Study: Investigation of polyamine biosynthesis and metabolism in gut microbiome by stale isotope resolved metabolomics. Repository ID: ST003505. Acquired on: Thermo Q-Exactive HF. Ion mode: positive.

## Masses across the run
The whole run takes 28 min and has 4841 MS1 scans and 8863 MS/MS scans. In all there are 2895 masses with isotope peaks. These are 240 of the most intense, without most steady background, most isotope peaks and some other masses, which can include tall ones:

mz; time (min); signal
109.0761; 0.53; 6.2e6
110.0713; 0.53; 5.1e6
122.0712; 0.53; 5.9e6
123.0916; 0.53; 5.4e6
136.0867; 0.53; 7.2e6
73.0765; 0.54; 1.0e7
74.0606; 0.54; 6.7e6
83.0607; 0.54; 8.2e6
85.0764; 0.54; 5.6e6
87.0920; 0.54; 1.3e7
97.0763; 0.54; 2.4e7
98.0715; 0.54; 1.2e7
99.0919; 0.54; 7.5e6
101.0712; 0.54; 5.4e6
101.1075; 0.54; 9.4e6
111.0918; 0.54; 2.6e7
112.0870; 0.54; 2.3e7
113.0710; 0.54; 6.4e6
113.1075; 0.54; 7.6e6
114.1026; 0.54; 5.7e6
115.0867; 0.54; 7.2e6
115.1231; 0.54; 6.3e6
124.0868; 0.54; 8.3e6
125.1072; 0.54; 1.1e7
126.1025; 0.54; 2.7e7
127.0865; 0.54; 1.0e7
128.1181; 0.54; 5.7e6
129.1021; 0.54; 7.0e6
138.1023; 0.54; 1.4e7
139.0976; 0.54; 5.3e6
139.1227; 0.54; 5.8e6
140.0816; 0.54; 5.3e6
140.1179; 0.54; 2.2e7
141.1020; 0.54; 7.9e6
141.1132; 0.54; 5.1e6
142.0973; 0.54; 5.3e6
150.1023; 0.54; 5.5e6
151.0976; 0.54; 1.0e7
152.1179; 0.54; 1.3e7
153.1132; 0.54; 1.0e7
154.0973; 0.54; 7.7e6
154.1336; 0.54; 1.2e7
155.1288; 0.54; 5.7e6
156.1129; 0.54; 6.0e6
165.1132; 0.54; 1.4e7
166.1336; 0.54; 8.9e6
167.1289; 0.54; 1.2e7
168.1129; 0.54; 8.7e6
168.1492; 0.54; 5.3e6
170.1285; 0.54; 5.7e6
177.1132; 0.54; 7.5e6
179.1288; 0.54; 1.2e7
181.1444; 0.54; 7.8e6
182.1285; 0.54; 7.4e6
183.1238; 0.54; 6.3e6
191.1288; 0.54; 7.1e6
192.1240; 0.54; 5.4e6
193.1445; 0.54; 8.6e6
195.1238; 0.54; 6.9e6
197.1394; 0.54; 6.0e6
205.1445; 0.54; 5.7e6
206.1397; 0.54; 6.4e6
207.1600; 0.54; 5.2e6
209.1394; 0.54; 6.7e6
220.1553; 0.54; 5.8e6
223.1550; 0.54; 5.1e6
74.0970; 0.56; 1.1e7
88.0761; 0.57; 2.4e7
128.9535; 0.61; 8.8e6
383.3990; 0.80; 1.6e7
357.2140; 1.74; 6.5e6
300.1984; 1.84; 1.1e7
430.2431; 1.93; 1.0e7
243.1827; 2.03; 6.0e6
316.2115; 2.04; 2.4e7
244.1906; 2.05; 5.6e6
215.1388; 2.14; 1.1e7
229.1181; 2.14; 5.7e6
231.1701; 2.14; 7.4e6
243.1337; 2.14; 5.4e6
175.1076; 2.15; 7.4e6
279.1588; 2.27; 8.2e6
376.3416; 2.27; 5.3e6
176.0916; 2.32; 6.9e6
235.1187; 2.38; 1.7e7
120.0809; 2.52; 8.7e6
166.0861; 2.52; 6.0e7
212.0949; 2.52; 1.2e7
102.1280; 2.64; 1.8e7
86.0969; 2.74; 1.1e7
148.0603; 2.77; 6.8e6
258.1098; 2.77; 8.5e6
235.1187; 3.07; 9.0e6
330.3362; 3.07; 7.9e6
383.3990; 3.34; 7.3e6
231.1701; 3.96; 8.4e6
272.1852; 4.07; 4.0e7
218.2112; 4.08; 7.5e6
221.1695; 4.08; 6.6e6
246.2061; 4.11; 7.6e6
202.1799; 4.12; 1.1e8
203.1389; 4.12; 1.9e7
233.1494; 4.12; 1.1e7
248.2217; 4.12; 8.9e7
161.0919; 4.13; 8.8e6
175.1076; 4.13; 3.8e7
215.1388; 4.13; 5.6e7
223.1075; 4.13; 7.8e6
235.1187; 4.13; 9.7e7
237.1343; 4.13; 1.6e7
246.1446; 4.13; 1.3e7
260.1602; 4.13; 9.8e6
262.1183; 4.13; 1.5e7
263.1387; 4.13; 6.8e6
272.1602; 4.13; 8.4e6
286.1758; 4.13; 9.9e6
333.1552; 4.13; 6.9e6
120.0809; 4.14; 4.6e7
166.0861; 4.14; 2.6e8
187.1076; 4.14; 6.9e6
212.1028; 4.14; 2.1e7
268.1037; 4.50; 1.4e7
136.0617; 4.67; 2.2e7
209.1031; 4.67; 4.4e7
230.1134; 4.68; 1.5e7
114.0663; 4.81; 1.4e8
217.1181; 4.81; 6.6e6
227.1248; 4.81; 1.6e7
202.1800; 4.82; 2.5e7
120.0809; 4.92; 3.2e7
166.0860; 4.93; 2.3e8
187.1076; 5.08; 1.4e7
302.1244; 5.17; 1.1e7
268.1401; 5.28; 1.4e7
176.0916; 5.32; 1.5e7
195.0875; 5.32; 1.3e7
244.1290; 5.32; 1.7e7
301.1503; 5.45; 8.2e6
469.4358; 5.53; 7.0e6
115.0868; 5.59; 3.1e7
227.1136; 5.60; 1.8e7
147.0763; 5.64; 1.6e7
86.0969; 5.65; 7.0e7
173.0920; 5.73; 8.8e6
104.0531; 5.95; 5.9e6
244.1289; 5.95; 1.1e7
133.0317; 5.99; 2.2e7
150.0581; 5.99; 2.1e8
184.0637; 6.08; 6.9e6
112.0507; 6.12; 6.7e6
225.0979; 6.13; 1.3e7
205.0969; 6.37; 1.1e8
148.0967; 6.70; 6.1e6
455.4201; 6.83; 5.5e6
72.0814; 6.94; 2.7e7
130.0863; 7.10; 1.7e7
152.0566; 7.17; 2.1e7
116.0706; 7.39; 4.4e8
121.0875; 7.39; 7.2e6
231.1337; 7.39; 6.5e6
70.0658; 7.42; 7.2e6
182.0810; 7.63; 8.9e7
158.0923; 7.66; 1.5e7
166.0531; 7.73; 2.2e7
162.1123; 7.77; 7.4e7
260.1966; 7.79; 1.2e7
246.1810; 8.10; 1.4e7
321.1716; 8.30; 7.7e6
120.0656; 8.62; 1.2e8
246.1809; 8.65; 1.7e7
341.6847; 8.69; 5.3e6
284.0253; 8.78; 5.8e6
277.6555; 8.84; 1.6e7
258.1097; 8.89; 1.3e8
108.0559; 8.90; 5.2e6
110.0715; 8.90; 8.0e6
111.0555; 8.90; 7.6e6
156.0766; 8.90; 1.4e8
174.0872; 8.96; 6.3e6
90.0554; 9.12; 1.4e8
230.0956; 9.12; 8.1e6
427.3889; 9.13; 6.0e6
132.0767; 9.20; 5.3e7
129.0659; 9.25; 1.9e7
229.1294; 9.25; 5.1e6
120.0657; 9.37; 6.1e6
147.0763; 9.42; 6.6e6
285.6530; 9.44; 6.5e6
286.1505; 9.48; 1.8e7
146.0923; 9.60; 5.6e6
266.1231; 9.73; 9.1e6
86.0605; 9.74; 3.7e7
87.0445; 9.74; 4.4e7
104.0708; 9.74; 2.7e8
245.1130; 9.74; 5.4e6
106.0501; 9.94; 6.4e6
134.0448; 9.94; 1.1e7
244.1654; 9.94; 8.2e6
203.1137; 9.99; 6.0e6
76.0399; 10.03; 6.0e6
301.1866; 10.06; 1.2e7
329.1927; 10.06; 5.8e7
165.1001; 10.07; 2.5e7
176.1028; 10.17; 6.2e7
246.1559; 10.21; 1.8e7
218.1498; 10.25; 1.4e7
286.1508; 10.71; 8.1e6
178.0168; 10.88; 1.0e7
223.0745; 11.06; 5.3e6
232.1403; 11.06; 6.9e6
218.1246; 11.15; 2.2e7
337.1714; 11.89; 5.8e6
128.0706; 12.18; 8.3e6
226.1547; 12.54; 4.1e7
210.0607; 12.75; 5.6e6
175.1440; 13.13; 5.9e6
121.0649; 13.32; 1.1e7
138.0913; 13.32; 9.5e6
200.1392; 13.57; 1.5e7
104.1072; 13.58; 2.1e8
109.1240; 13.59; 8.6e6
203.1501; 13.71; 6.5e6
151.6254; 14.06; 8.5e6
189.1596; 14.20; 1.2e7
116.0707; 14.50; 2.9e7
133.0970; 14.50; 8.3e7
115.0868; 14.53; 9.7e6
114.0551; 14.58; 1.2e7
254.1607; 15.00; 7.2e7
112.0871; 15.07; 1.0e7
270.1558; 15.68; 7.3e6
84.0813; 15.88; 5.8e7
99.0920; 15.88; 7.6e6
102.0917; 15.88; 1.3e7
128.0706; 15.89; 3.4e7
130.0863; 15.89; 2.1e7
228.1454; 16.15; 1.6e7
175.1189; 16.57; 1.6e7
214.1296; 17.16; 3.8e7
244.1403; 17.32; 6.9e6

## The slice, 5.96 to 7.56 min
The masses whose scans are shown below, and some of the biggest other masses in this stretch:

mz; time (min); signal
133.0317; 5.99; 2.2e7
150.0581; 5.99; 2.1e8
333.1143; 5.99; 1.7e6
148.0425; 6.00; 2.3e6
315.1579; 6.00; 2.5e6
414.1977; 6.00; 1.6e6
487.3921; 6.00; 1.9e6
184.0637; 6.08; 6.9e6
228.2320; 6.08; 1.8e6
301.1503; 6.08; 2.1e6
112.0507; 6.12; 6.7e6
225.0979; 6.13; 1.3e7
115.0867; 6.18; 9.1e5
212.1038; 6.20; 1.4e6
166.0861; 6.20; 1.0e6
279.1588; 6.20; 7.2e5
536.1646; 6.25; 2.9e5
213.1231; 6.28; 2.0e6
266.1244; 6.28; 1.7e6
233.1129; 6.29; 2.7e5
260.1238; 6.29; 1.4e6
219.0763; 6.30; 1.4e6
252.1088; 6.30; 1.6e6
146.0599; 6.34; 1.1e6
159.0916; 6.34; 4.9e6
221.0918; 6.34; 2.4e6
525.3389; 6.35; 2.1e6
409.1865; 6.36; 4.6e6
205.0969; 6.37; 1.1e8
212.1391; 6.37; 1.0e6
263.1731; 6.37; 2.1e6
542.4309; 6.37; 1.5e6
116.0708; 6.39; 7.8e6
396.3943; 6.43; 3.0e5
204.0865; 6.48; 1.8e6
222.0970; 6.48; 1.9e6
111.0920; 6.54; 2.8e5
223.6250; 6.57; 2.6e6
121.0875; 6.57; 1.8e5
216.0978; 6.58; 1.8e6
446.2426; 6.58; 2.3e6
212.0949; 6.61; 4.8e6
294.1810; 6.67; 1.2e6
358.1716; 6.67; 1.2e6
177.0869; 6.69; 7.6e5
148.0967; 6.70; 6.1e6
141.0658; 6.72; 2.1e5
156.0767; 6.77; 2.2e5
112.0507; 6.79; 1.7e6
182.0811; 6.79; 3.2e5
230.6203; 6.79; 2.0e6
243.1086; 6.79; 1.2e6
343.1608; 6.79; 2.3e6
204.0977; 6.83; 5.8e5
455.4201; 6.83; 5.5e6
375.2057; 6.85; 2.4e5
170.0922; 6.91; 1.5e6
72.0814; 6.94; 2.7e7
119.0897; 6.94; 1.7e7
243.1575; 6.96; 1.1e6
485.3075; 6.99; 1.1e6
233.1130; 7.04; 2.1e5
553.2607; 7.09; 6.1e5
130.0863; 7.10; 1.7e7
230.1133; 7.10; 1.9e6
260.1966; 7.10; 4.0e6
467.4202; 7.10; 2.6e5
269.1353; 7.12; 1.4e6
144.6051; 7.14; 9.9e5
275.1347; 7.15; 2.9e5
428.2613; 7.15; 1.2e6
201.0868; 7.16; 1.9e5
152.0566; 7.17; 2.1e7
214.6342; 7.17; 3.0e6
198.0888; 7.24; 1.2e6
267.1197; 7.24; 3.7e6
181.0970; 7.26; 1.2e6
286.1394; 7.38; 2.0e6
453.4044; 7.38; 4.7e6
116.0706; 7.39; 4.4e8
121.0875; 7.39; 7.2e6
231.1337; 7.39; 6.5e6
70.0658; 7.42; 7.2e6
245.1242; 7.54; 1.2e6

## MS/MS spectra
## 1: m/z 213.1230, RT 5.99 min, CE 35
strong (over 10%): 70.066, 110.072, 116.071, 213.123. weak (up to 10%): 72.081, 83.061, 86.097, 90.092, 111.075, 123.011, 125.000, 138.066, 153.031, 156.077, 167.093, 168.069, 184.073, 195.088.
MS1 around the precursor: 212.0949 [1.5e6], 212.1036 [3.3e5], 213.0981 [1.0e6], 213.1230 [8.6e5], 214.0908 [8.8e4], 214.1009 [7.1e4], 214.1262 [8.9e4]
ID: C10H17N2O3+; most likely C10H16N2O3 as [M+H]+. No structure assigned. The spectrum may be mixed.

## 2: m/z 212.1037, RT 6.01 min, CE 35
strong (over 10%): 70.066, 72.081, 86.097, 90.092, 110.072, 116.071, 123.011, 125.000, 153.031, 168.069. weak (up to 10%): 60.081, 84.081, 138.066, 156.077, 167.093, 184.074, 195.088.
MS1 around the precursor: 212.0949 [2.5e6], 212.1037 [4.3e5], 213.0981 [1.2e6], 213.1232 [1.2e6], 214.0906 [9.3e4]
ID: Small ions: 156.077 C6H10N3O2+, 116.071 C5H10NO2+, 110.072 C5H8N3+, 90.092 C4H12NO+, 86.097 C5H12N+, 72.081 C4H10N+, 70.066 C4H8N+. Often a marker: 110.072 (histidine immonium), 70.066 (proline immonium); isomers are possible. Formula: undetermined. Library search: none. The spectrum may be mixed.

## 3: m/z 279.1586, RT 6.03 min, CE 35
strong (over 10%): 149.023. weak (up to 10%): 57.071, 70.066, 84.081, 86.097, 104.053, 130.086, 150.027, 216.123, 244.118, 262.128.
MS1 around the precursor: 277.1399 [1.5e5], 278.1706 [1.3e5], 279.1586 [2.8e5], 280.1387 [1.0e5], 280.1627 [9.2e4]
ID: C16H23O4+; most likely C16H22O4 as [M+H]+. No structure assigned. Confidence 0.87.
Peak assignments:
m/z 149.023 C8H5O3+
m/z 57.071 C4H9+

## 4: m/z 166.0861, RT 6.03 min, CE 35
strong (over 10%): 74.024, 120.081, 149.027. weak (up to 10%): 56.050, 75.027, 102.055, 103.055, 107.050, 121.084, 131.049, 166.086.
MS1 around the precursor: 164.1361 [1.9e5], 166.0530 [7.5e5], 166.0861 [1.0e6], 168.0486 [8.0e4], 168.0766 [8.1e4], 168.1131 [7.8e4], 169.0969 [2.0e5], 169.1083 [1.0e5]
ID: Composition C9H12NO2+; not identified further. A better scan would help confirm this. Confidence 0.98.
Peak assignments:
m/z 166.086 C9H12NO2+ (precursor)
m/z 120.081 C8H10N+ (loss of CH2O2)
m/z 102.055 C4H8NO2+ (loss of C5H4)
m/z 74.024 C2H4NO2+ (loss of C7H8)
m/z 56.050 C3H6N+

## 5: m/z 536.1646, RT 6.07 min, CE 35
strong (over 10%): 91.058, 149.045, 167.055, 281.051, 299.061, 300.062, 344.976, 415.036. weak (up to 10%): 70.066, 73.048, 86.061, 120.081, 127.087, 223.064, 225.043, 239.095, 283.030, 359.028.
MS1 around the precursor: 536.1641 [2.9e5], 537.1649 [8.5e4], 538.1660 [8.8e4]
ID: Small ions: 149.045 C5H9O5+, 127.087 C6H11N2O+, 86.061 C4H8NO+, 70.066 C4H8N+. Formula: undetermined. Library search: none.

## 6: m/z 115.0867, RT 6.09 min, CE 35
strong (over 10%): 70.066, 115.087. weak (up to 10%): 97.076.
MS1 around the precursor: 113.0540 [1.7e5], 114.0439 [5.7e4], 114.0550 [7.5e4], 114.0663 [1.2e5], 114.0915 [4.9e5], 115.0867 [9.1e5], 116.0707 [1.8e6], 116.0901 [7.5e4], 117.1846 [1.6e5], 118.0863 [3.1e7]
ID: C5H11N2O+; most likely C5H10N2O as [M+H]+. No structure assigned. Confidence 0.90.
Candidates, with the chance of each:
3-aminopiperidin-2-one, NC1CCCNC1=O as [M+H]+ (0.21)
prolinamide, NC(=O)C1CCCN1 as [M+H]+ (0.06)
Ornithine, NCCCC(N)C(=O)O as [M+H-H2O]+ (0.05)
none of these (0.68)
Peak assignments:
m/z 115.087 C5H11N2O+ (precursor)
m/z 70.066 C4H8N+ (loss of CH3NO)

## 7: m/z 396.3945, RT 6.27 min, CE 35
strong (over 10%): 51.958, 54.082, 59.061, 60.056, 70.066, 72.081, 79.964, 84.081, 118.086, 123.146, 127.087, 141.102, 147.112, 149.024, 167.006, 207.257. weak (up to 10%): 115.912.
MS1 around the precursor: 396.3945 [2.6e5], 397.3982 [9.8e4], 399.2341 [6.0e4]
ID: Tentative composition C24H50N3O+. Another ion of the same compound would help confirm this. Confidence 0.86.
Peak assignments:
m/z 141.102 C7H13N2O+
m/z 127.087 C6H11N2O+
m/z 84.081 C5H10N+
m/z 72.081 C4H10N+
m/z 70.066 C4H8N+
m/z 59.061 C2H7N2+

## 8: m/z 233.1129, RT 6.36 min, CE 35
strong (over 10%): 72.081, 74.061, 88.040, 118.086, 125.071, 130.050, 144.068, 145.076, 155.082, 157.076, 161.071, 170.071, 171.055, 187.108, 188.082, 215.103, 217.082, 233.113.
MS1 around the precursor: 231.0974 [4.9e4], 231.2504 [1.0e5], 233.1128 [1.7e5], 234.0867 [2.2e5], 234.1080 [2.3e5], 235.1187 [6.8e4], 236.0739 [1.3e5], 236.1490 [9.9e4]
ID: C9H17N2O5+; most likely C9H16N2O5 as [M+H]+. No structure assigned. Confidence 0.96.
Peak assignments:
m/z 233.113 C9H17N2O5+ (precursor)
m/z 217.082 C8H13N2O5+ (loss of CH4)
m/z 215.103 C9H15N2O4+ (loss of H2O)
m/z 187.108 C8H15N2O3+ (loss of CH2O2)
m/z 161.071 C9H9N2O+
m/z 155.082 C7H11N2O2+ (loss of C2H6O3)
m/z 144.068 C9H8N2+•
m/z 130.050 C5H8NO3+
m/z 125.071 C6H9N2O+
m/z 118.086 C5H12NO2+
m/z 88.040 C3H6NO2+
m/z 74.061 C3H8NO+
m/z 72.081 C4H10N+

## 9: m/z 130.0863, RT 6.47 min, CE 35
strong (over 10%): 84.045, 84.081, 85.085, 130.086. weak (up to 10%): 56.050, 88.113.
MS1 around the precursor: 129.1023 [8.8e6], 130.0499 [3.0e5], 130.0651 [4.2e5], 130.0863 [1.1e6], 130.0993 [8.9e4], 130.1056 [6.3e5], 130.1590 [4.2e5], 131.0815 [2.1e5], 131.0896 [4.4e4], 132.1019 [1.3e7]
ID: Composition C6H12NO2+; not identified further. Possibly formed in the source. Confidence 1.00.
Peak assignments:
m/z 130.086 C6H12NO2+ (precursor)
m/z 84.081 C5H10N+ (loss of CH2O2)
m/z 84.045 C4H6NO+ (loss of C2H6O)

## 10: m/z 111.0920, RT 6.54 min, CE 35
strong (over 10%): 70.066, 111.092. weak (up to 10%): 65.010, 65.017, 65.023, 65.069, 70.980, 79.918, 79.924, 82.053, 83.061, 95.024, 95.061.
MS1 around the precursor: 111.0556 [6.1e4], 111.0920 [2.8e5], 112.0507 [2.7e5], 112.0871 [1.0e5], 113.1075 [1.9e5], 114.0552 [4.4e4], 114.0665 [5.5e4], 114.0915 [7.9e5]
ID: Tentative composition C6H11N2+. This spectrum alone may not be enough to confirm it. Confidence 0.84.
Peak assignments:
m/z 111.092 C6H11N2+ (precursor)
m/z 95.061 C5H7N2+ (loss of CH4)
m/z 83.061 C4H7N2+ (loss of C2H4)
m/z 70.066 C4H8N+ (loss of C2H3N)

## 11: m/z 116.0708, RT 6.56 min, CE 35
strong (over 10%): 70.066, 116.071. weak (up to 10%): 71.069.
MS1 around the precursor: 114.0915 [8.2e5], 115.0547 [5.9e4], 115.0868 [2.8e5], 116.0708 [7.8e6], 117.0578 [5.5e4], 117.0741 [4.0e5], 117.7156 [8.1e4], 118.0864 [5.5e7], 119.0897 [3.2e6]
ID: Composition C5H10NO2+; not identified further. Possibly formed in the source. Confidence 1.00.
Peak assignments:
m/z 116.071 C5H10NO2+ (precursor)
m/z 70.066 C4H8N+ (loss of CH2O2)

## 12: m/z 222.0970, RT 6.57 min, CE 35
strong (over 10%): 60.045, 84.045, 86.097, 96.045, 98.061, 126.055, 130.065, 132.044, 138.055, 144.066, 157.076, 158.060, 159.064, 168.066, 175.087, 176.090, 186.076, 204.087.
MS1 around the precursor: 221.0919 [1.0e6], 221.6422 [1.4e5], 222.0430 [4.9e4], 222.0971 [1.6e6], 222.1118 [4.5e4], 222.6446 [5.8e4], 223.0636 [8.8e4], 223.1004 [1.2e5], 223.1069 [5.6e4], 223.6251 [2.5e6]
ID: C8H16NO6+; most likely C8H15NO6 as [M+H]+. No structure assigned. Confidence 0.97.
Peak assignments:
m/z 204.087 C8H14NO5+ (loss of H2O)
m/z 186.076 C8H12NO4+ (loss of 2 H2O)
m/z 168.066 C8H10NO3+ (loss of 3 H2O)
m/z 144.066 C6H10NO3+ (loss of C2H6O3)
m/z 138.055 C7H8NO2+
m/z 132.044 C8H6NO+
m/z 126.055 C6H8NO2+
m/z 98.061 C5H8NO+
m/z 96.045 C5H6NO+
m/z 86.097 C5H12N+
m/z 84.045 C4H6NO+
m/z 60.045 C2H6NO+

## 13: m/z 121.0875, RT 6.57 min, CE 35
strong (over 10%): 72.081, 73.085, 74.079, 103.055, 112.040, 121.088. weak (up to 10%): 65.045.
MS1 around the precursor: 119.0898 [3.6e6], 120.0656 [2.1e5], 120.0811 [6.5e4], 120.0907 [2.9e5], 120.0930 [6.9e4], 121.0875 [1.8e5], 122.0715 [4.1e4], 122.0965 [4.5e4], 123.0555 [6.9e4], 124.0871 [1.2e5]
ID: Neutral losses: CH4S to 73.085. Small ions: 72.081 C4H10N+. Formula: undetermined. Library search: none.

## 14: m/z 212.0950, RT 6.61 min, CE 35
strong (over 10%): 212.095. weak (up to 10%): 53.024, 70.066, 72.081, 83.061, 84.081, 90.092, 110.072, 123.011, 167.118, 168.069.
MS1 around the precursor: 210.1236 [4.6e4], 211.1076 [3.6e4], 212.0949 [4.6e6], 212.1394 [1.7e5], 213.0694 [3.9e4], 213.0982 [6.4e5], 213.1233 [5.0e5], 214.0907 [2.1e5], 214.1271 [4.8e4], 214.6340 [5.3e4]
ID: Composition C7H18NO4S+; not identified further. Confidence 1.00.
Peak assignments:
m/z 212.095 C7H18NO4S+ (precursor)
m/z 168.069 C5H14NO3S+ (loss of C2H4O)
m/z 123.011 C3H7O3S+ (loss of C4H11NO)
m/z 90.092 C4H12NO+
m/z 84.081 C5H10N+
m/z 72.081 C4H10N+
m/z 70.066 C4H8N+

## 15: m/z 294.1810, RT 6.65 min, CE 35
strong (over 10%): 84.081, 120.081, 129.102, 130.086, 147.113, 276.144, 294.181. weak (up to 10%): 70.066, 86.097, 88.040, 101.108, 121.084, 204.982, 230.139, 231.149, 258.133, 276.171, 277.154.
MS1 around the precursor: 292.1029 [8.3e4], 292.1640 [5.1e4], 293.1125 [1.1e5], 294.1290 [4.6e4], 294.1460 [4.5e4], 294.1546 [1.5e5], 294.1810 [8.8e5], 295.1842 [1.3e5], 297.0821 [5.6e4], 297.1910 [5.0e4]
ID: [M+H]+ of C15H23N3O3; probably phenylalanyllysine, NCCCCC(NC(=O)C(N)Cc1ccccc1)C(=O)O or a near isomer. Confidence 0.72. Class: Carboxylic acids and derivatives.
Peak assignments:
m/z 294.181 C15H24N3O3+ (precursor)
m/z 276.171 C15H22N3O2+ (loss of H2O)
m/z 147.113 C6H15N2O2+
m/z 130.086 C6H12NO2+
m/z 129.102 C6H13N2O+
m/z 120.081 C8H10N+
m/z 101.108 C5H13N2+
m/z 88.040 C3H6NO2+
m/z 84.081 C5H10N+
m/z 70.066 C4H8N+

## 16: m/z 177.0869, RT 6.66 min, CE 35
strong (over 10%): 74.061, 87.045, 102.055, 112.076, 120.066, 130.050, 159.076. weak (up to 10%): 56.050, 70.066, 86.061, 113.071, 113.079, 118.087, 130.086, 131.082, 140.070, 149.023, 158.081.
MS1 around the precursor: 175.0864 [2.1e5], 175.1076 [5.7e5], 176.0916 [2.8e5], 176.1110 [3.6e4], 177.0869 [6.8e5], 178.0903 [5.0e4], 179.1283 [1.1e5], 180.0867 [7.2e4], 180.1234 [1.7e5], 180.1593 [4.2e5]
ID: [M+H]+ of C6H12N2O4; a weak lead is Glycyl-dl-threonine, CC(O)C(NC(=O)CN)C(=O)O or something close to it. Confidence 0.66. Class: Carboxylic acids and derivatives.
Peak assignments:
m/z 159.076 C6H11N2O3+ (loss of H2O)
m/z 131.082 C5H11N2O2+ (loss of CH2O2)
m/z 130.050 C5H8NO3+ (loss of CH5NO)
m/z 120.066 C4H10NO3+ (loss of C2H3NO)
m/z 118.087 C5H12NO2+ (loss of CHNO2)
m/z 113.071 C5H9N2O+ (loss of CH2O2 + H2O)
m/z 102.055 C4H8NO2+ (loss of C2H5NO2)
m/z 87.045 C4H7O2+ (loss of C2H6N2O2)
m/z 86.061 C4H8NO+ (loss of C2H5NO3)
m/z 74.061 C3H8NO+
m/z 70.066 C4H8N+
m/z 56.050 C3H6N+

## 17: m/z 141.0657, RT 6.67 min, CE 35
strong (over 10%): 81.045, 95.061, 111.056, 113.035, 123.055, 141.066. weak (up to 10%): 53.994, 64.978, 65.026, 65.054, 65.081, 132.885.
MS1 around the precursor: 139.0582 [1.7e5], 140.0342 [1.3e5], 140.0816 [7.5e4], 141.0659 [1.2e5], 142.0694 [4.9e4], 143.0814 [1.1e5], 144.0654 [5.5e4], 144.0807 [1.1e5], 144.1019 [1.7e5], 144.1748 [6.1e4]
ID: Neutral losses: H2O to 123.055, CH2O to 111.056, CH2O2 to 95.061, C2H4O2 to 81.045. Small ions: 123.055 C6H7N2O+, 113.035 C4H5N2O2+, 111.056 C5H7N2O+, 95.061 C5H7N2+, 81.045 C4H5N2+. Formula: undetermined. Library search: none.

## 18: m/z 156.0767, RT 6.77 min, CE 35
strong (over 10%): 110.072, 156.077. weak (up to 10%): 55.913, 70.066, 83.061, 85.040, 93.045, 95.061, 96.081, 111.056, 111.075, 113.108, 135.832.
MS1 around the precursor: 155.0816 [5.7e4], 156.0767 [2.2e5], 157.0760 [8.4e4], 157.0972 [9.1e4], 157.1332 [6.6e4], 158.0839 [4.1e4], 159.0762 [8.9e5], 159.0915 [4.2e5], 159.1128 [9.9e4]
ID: Putatively histidine (C6H9N3O2, [M+H]+): NC(Cc1cnc[nH]1)C(=O)O Isomers are not excluded.
Peak assignments:
m/z 156.077 C6H10N3O2+ (precursor)
m/z 110.072 C5H8N3+ histidine immonium
m/z 95.061 C5H7N2+ (loss of CH3NO2)
m/z 93.045 C5H5N2+ (loss of CH5NO2)
m/z 83.061 C4H7N2+ (*Cc1cnc[nH]1)

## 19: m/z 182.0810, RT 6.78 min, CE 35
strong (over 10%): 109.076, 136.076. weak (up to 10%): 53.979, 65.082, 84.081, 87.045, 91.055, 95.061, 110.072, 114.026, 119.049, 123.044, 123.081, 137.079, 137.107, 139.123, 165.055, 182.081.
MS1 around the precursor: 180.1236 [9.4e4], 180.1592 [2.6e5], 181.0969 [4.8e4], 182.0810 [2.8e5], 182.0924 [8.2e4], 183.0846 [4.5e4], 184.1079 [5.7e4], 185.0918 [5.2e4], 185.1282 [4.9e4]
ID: C9H12NO3+; most likely C9H11NO3 as [M+H]+. No structure assigned. Confidence 0.97.
Candidates for C9H11NO3 [M+H]+, with the chance of each:
o-Tyrosine, NC(Cc1ccccc1O)C(=O)O (0.09)
Tyrosine, NC(Cc1ccc(O)cc1)C(=O)O (0.07)
none of these (0.84)
Peak assignments:
m/z 182.081 C9H12NO3+ (precursor)
m/z 165.055 C9H9O3+ (loss of NH3)
m/z 136.076 C8H10NO+ (loss of CH2O2)
m/z 119.049 C8H7O+ (loss of CH5NO2)
m/z 87.045 C4H7O2+ (loss of C5H5NO)
m/z 84.081 C5H10N+ (loss of C4H2O3)

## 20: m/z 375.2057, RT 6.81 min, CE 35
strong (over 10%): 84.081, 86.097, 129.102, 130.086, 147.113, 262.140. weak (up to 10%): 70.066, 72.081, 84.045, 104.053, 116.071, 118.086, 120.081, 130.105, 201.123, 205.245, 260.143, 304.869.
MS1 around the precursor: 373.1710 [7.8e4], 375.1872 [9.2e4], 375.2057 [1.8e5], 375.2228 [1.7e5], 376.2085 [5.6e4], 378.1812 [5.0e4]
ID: Small ions: 147.113 C6H15N2O2+, 130.086 C6H12NO2+, 129.102 C6H13N2O+, 116.071 C5H10NO2+, 86.097 C5H12N+, 84.081 C5H10N+, 72.081 C4H10N+, 70.066 C4H8N+. Often a marker: 86.097 (leucine or isoleucine immonium), 84.081 (lysine or pipecolate immonium); isomers are possible. Tentative formulas, best first: C16H31N4O4S+ 0.37; C24H27N2O2+ 0.13. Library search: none. The spectrum may be mixed.

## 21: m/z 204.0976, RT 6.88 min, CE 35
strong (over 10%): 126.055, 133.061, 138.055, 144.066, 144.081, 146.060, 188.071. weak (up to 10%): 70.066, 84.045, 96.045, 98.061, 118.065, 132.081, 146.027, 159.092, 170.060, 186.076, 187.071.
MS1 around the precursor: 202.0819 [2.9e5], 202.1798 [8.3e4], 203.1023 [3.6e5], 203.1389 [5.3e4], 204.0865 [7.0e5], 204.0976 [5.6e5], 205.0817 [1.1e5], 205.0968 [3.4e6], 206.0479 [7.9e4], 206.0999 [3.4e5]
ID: Tentative composition C7H14N3O4+. Some main peaks are unassigned, so the spectrum may be mixed. The spectrum may be mixed.

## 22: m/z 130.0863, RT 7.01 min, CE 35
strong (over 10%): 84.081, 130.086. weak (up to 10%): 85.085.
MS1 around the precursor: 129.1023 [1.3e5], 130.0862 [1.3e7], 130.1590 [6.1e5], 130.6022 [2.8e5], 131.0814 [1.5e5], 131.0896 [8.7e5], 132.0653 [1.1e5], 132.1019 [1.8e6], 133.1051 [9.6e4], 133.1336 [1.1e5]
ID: Composition C6H12NO2+; not identified further. Possibly formed in the source. Confidence 1.00.
Peak assignments:
m/z 130.086 C6H12NO2+ (precursor)
m/z 84.081 C5H10N+ (loss of CH2O2)

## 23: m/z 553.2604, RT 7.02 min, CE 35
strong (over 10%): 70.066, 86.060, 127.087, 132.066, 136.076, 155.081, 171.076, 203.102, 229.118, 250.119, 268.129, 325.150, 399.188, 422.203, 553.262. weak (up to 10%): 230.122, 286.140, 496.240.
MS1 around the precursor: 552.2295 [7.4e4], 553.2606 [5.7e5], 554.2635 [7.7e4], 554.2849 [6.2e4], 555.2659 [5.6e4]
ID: [M+H]+ of C24H36N6O9; a weak lead is NCC(=O)N1CCCC1C(=O)N1CC(O)CC1C(=O)NCC(=O)N1CCCC1C(=O)N1CC(O)CC1C(=O)O or something close to it. Confidence 0.52.
Candidates for C24H36N6O9 [M+H]+, with the chance of each:
NCC(=O)N1CCCC1C(=O)N1CC(O)CC1C(=O)NCC(=O)N1CCCC1C(=O)N1CC(O)CC1C(=O)O (0.37)
none of these (0.63)
Peak assignments:
m/z 553.262 C24H37N6O9+ (precursor)
m/z 496.240 C22H34N5O8+ (loss of C2H3NO)
m/z 422.203 C16H30N4O9+•
m/z 399.188 C17H27N4O7+
m/z 286.140 C12H20N3O5+
m/z 268.129 C12H18N3O4+
m/z 250.119 C12H16N3O3+
m/z 229.118 C10H17N2O4+
m/z 203.102 C8H15N2O4+
m/z 171.076 C7H11N2O3+
m/z 155.081 C7H11N2O2+
m/z 136.076 C8H10NO+
m/z 132.066 C5H10NO3+
m/z 127.087 C6H11N2O+
m/z 86.060 C4H8NO+
m/z 70.066 C4H8N+

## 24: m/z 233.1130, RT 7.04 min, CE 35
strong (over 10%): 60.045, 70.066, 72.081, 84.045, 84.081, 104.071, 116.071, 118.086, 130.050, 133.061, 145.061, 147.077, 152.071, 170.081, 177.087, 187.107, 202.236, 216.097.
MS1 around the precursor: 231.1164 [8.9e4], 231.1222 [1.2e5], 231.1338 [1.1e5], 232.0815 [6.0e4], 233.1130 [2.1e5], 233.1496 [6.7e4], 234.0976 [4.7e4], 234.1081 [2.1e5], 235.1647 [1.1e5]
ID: C9H17N2O5+; most likely C9H16N2O5 as [M+H]+. No structure assigned. Confidence 0.96.
Peak assignments:
m/z 187.107 C8H15N2O3+ (loss of CH2O2)
m/z 177.087 C6H13N2O4+ (loss of C3H4O)
m/z 170.081 C8H12NO3+ (loss of CH5NO2)
m/z 152.071 C8H10NO2+
m/z 147.077 C5H11N2O3+ (loss of C4H6O2)
m/z 145.061 C5H9N2O3+ (loss of C4H8O2)
m/z 133.061 C4H9N2O3+
m/z 130.050 C5H8NO3+
m/z 118.086 C5H12NO2+
m/z 116.071 C5H10NO2+
m/z 104.071 C4H10NO2+
m/z 84.081 C5H10N+
m/z 84.045 C4H6NO+
m/z 72.081 C4H10N+
m/z 70.066 C4H8N+
m/z 60.045 C2H6NO+

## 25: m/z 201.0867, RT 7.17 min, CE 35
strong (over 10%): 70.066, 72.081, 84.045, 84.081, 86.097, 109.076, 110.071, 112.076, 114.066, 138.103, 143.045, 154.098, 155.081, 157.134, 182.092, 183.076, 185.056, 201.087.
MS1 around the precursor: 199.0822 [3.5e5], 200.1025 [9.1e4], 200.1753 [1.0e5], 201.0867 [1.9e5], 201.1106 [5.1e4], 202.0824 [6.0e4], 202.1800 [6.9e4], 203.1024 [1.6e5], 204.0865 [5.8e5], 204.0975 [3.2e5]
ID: Tentative composition C8H13N2O4+. Confidence 0.80.
Candidates for C8H12N2O4 [M+H]+, with the chance of each:
1-(3-amino-3-oxopropanoyl)pyrrolidine-2-carboxylic acid, NC(=O)CC(=O)N1CCCC1C(=O)O (0.11)
none of these (0.89)
Peak assignments:
m/z 201.087 C8H13N2O4+ (precursor)
m/z 185.056 C7H9N2O4+ (loss of CH4)
m/z 183.076 C8H11N2O3+ (loss of H2O)
m/z 155.081 C7H11N2O2+ (loss of CH2O2)
m/z 143.045 C5H7N2O3+ (loss of C3H6O)
m/z 112.076 C6H10NO+ (loss of C2H3NO3)
m/z 109.076 C6H9N2+ (loss of C2H4O4)
m/z 86.097 C5H12N+
m/z 84.081 C5H10N+
m/z 84.045 C4H6NO+
m/z 72.081 C4H10N+
m/z 70.066 C4H8N+

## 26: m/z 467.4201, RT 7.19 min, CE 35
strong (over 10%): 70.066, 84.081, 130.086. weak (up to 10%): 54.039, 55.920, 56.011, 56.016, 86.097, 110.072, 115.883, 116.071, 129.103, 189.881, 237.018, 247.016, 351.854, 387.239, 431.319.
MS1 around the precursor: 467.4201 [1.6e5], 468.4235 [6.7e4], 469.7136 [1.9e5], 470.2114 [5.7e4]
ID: Tentative formulas, best first: C28H55N2O3+ 0.98. Top candidate: [M+H]+ of C28H54N2O3. Assuming C28H55N2O3+: assigned ions: 130.086 C6H12NO2+, 129.103 C6H13N2O+, 116.071 C5H10NO2+, 86.097 C5H12N+, 84.081 C5H10N+, 70.066 C4H8N+. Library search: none.

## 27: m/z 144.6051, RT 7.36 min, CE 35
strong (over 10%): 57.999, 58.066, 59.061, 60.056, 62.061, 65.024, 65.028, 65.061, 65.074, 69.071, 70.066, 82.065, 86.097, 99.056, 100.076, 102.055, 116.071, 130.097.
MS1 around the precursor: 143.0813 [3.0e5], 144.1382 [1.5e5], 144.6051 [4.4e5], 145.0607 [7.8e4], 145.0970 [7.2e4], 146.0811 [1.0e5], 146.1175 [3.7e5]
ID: Formula: undetermined. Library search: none.

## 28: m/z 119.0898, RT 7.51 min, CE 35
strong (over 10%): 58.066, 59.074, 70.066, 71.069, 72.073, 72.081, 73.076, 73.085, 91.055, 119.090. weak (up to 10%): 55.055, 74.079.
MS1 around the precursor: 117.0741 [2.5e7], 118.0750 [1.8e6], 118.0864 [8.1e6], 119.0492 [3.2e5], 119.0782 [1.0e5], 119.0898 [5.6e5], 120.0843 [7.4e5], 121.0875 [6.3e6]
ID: Formula: undetermined. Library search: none.

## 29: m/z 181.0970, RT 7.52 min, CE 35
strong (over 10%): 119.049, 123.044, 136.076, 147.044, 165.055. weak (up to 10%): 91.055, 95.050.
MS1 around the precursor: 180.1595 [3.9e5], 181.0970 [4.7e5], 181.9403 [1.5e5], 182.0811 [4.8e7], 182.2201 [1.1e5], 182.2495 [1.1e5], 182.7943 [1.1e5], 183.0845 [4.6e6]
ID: Composition C9H13N2O2+; not identified further. Confidence 1.00.
Peak assignments:
m/z 136.076 C8H10NO+ (loss of CH3NO)
m/z 123.044 C7H7O2+ (loss of C2H6N2)
m/z 119.049 C8H7O+ (loss of CH6N2O)
m/z 91.055 C7H7+ (loss of C2H6N2O2)

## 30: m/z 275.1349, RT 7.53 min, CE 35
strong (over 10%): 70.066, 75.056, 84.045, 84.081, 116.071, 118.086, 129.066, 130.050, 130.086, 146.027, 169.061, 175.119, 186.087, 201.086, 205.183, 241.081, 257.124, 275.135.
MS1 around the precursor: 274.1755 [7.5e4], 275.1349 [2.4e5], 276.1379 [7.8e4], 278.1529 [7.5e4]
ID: Neutral losses: H2O to 257.124. Small ions: 169.061 C7H9N2O3+, 130.086 C6H12NO2+, 130.050 C5H8NO3+, 129.066 C5H9N2O2+, 118.086 C5H12NO2+, 116.071 C5H10NO2+, 84.081 C5H10N+, 84.045 C4H6NO+, 75.056 C2H7N2O+, 70.066 C4H8N+. Often a marker: 84.081 (lysine or pipecolate immonium), 84.045 (glutamate or glutamine fragment), 70.066 (proline immonium); isomers are possible. Formula: undetermined. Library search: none.

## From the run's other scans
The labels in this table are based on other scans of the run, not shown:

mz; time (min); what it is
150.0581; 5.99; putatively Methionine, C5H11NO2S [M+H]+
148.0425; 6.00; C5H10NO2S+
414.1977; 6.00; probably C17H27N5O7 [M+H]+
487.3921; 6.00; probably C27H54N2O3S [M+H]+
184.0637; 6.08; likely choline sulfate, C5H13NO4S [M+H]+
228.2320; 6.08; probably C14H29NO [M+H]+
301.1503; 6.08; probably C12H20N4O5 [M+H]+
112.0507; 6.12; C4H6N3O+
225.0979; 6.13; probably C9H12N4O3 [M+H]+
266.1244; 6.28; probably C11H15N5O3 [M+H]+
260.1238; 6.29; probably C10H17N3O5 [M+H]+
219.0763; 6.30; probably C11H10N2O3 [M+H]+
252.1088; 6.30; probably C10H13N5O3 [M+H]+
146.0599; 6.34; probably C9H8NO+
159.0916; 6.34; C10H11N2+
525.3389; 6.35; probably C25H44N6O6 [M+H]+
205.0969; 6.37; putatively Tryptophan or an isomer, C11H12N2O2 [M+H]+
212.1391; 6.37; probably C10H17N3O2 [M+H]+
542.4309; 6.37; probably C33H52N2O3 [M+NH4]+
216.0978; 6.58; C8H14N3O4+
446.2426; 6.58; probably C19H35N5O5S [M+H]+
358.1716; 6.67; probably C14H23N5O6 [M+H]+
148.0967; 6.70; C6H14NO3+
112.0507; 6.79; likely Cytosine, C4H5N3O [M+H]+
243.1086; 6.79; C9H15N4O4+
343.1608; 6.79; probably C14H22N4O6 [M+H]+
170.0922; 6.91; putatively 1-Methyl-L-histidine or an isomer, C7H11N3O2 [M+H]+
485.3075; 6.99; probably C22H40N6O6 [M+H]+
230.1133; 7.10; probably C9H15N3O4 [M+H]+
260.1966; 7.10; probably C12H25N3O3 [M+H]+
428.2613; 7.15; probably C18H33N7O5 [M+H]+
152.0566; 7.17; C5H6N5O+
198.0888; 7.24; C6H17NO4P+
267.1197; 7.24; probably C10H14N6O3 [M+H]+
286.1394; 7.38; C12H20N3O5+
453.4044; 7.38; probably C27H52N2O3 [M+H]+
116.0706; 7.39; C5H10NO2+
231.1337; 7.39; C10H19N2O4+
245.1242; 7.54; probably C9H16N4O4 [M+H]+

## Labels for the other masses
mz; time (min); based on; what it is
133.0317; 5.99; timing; probably [M+H-NH3]+ of the molecule that gives 150.0581 (putatively Methionine)
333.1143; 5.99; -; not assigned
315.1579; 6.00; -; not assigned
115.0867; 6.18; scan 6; probably C5H10N2O [M+H]+
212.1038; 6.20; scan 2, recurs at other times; not assigned (perhaps background, or a peak's tail)
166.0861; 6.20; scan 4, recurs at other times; probably C9H12NO2+ (perhaps background, or a peak's tail)
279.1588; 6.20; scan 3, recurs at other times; probably C16H22O4 [M+H]+ (perhaps background, or a peak's tail)
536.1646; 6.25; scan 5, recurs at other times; not assigned (perhaps background, or a peak's tail)
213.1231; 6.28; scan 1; probably C10H16N2O3 [M+H]+ (the spectrum may be mixed)
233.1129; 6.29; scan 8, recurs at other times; probably C9H16N2O5 [M+H]+ (perhaps background, or a peak's tail)
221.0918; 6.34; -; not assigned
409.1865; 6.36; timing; probably [2M+H]+ of the molecule that gives 205.0969 (putatively Tryptophan or an isomer)
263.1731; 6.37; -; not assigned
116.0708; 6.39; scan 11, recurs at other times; C5H10NO2+ (perhaps background, or a peak's tail)
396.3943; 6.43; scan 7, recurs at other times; tentatively C24H50N3O+ (perhaps background, or a peak's tail)
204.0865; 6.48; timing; probably [M+H-H2O]+ of the molecule that gives 222.0970 (C8H15NO6)
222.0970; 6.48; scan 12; probably C8H15NO6 [M+H]+
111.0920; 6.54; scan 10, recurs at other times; tentatively C6H11N2+ (perhaps background, or a peak's tail)
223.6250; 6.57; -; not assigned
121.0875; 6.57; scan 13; not assigned
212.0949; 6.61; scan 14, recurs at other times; C7H18NO4S+ (perhaps background, or a peak's tail)
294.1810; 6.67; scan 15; likely phenylalanyllysine or an isomer, C15H23N3O3 [M+H]+
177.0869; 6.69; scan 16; tentatively Glycyl-dl-threonine or an isomer, C6H12N2O4 [M+H]+
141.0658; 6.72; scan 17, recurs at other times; not assigned (perhaps background, or a peak's tail)
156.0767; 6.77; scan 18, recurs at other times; putatively histidine, C6H9N3O2 [M+H]+ (perhaps background, or a peak's tail)
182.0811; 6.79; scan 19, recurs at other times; probably C9H11NO3 [M+H]+ (perhaps background, or a peak's tail)
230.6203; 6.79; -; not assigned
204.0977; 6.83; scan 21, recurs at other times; tentatively C7H14N3O4+ (the spectrum may be mixed) (perhaps background, or a peak's tail)
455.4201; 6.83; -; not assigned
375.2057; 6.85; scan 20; not assigned
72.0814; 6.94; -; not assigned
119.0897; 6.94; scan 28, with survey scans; probably an isotope peak of 118.0862
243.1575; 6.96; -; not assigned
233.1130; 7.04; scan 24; probably C9H16N2O5 [M+H]+
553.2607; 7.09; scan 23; tentatively NCC(=O)N1CCCC1C(=O)N1CC(O)CC1C(=O)NCC(=O)N1CCCC1C(=O)N1CC(O)CC1C(=O)O or an isomer, C24H36N6O9 [M+H]+
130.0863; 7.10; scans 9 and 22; C6H12NO2+
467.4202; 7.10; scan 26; not assigned
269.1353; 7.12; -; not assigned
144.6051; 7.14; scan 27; not assigned
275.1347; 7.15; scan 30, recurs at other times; not assigned (perhaps background, or a peak's tail)
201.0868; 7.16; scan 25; tentatively C8H13N2O4+
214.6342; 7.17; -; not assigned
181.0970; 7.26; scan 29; C9H13N2O2+
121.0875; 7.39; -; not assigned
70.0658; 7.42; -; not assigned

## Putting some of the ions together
- At 5.99 min, 2 masses probably come from one molecule, putatively Methionine (C5H11NO2S): 150.0581 [M+H]+ and 133.0317 [M+H-NH3]+.
- At 6.37 min, 2 masses probably come from one molecule, putatively Tryptophan or an isomer (C11H12N2O2): 205.0969 [M+H]+ and 409.1865 [2M+H]+.
- At 6.48 min, 2 masses probably come from one molecule, C8H15NO6: 222.0970 [M+H]+ and 204.0865 [M+H-H2O]+.